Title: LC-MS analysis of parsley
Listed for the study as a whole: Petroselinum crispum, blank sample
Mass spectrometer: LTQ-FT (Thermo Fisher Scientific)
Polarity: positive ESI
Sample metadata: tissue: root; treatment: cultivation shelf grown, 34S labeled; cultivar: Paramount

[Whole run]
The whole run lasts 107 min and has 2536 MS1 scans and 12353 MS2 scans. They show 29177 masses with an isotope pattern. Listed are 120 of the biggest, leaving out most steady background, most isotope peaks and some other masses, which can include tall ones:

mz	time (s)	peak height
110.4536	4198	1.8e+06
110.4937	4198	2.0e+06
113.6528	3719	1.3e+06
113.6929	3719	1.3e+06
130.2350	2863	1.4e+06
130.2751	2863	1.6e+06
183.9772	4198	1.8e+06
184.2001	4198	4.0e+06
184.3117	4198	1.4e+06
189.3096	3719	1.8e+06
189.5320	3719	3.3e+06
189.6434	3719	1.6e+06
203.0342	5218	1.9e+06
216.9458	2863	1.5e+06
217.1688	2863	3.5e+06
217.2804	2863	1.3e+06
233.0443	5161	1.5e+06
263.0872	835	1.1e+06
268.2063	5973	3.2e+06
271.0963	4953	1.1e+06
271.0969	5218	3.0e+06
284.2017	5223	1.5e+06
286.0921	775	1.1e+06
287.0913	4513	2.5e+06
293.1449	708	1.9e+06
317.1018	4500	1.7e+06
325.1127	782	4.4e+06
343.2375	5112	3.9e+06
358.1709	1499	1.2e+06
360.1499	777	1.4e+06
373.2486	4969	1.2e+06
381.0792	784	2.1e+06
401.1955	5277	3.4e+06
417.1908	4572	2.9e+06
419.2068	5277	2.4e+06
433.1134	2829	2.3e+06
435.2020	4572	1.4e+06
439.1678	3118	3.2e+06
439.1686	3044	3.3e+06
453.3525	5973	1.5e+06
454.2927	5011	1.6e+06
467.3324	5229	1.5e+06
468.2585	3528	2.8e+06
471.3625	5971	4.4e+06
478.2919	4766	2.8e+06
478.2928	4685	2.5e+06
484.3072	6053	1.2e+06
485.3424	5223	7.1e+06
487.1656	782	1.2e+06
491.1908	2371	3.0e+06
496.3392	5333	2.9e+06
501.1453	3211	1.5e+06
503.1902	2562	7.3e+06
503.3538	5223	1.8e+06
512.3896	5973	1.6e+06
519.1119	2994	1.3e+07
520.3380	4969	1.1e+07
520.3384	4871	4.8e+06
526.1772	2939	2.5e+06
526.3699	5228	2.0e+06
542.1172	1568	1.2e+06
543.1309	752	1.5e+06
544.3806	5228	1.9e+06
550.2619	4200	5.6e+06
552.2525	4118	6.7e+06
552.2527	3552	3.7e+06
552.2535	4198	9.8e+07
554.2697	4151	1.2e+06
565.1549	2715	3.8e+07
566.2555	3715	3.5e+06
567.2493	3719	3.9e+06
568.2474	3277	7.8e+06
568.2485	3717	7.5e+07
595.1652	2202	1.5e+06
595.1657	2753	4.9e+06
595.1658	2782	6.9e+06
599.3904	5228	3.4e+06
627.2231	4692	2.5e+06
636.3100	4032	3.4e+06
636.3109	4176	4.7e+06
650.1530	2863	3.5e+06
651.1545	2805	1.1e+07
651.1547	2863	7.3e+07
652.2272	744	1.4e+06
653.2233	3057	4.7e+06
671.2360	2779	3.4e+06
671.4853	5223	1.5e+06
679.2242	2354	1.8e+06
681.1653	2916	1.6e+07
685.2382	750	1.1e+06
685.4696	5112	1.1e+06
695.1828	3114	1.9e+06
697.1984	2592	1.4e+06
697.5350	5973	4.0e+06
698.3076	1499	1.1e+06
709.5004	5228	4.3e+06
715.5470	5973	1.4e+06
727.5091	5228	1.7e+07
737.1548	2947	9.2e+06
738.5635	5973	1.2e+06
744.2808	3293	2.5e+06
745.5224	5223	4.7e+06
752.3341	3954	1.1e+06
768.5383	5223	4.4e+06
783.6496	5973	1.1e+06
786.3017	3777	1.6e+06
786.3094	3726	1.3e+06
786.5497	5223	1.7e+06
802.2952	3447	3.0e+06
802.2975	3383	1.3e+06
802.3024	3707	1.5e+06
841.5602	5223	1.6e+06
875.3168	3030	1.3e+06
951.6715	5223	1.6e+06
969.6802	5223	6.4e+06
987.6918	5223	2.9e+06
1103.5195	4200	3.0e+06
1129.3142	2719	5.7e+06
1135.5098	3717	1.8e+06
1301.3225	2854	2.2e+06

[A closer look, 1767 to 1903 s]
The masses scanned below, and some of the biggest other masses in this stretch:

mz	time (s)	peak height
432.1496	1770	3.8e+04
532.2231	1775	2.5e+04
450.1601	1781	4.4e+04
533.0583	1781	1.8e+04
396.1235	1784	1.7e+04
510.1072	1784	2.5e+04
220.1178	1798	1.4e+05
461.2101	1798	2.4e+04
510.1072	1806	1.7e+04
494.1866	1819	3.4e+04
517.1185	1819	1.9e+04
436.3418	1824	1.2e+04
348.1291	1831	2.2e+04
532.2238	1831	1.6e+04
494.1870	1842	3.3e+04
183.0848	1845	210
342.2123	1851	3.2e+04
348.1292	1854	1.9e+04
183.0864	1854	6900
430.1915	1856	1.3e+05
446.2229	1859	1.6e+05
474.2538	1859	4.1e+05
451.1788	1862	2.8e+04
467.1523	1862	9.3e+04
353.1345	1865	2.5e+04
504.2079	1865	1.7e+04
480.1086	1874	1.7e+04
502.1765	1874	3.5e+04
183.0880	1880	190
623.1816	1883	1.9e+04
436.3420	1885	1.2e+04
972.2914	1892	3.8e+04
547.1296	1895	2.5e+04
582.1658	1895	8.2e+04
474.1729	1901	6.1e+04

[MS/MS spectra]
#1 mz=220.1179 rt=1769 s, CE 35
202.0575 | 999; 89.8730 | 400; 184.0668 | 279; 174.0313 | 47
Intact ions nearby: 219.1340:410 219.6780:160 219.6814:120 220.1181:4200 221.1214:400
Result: Ion formula probably C9H18NO5+. Much of the strong signal is not assigned to this ion.

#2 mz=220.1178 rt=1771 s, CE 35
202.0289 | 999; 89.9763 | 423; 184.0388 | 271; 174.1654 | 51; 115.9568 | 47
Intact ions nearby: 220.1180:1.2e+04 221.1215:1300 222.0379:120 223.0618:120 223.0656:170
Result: Ion formula probably C9H18NO5+. This scan alone may not settle the call. Much of the strong signal is not assigned to this ion.

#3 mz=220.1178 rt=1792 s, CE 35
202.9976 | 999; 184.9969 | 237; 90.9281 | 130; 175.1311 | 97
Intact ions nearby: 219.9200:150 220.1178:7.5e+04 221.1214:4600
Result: Ion formula probably C9H18NO5+. Much of the strong signal is not assigned to this ion.

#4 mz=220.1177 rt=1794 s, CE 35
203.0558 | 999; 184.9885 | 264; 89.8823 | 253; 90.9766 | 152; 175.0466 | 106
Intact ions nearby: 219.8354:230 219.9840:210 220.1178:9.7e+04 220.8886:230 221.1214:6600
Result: Ion formula probably C9H18NO5+. Much of the strong signal is not assigned to this ion.

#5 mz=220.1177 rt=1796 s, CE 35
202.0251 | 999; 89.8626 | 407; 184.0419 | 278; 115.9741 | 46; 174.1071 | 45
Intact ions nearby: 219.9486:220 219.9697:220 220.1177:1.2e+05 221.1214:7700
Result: Ion formula probably C9H18NO5+. This scan alone may not settle the call. Much of the strong signal is not assigned to this ion.

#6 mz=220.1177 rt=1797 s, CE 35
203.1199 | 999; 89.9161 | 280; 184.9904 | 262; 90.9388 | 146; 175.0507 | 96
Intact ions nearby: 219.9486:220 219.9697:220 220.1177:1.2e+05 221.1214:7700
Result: Ion formula probably C9H18NO5+. This scan alone may not settle the call. Much of the strong signal is not assigned to this ion.

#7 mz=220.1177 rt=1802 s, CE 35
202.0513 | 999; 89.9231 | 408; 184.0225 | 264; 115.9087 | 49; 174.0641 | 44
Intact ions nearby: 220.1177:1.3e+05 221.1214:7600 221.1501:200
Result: Ion formula probably C9H18NO5+. This scan alone may not settle the call. Much of the strong signal is not assigned to this ion.

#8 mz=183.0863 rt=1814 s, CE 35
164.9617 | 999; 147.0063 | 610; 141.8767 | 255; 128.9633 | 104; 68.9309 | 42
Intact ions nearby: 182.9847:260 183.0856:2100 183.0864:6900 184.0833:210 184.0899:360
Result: Ion formula probably C6H15O6+. Much of the strong signal is not assigned to this ion.

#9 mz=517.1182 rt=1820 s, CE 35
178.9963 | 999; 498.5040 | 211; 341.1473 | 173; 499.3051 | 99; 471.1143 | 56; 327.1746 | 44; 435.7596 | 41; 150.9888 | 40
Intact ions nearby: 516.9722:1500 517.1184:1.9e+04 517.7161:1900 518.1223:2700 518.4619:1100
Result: Ranked ion formulas (unconfirmed): C29H20F3N2O2S+, score 0.27.

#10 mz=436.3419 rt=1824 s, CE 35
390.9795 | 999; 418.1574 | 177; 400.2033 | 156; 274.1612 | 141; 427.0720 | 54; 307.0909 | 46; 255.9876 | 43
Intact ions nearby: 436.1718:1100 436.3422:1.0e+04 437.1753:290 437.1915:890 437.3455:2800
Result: Ion formula probably C26H46NO4+. Much of the strong signal is not assigned to this ion.

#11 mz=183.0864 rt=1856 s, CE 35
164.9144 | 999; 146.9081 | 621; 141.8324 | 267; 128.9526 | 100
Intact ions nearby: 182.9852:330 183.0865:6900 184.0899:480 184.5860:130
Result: Ion formula probably C6H15O6+. This scan alone may not settle the call. Much of the strong signal is not assigned to this ion.

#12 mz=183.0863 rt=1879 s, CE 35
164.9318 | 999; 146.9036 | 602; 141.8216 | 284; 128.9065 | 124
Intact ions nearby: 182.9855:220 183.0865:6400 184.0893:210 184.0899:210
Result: Ion formula probably C6H15O6+. Much of the strong signal is not assigned to this ion.

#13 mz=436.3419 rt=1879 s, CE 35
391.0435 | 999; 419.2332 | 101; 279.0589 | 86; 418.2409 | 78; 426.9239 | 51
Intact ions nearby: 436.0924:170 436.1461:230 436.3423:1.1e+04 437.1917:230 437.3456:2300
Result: Ion formula probably C26H46NO4+. Much of the strong signal is not assigned to this ion.

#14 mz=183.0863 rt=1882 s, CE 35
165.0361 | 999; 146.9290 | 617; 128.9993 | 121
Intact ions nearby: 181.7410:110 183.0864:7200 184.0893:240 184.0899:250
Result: Ion formula probably C6H15O6+. Much of the strong signal is not assigned to this ion.

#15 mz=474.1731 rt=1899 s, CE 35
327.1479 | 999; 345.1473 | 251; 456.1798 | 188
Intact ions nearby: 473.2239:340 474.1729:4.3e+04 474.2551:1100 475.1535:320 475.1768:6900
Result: Ranked ion formulas (unconfirmed): C28H28NO4S+, score 0.44; C22H29NNaO9+, score 0.23.

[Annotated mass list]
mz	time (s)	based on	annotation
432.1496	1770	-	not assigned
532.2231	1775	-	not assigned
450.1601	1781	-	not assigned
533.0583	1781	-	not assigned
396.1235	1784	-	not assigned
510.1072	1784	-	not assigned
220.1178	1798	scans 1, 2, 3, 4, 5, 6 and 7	tentatively C9H18NO5+ (the spectrum may be mixed)
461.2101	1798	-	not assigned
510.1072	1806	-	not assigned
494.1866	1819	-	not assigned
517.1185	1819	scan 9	not assigned
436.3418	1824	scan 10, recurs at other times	tentatively C26H46NO4+ (the spectrum may be mixed) (perhaps background, or a peak's tail)
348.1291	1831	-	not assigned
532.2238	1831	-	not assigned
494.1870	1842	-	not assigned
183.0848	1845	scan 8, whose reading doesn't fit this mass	not assigned
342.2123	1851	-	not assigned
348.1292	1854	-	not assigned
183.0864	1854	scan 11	tentatively C6H15O6+ (the spectrum may be mixed)
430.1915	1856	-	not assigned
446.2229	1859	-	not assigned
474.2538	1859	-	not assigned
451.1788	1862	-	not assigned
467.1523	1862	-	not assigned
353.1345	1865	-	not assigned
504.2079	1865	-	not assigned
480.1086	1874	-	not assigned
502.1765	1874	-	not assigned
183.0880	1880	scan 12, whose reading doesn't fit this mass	not assigned
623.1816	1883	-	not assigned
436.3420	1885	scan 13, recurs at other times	tentatively C26H46NO4+ (the spectrum may be mixed) (perhaps background, or a peak's tail)
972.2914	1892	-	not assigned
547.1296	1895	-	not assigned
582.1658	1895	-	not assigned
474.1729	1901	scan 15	not assigned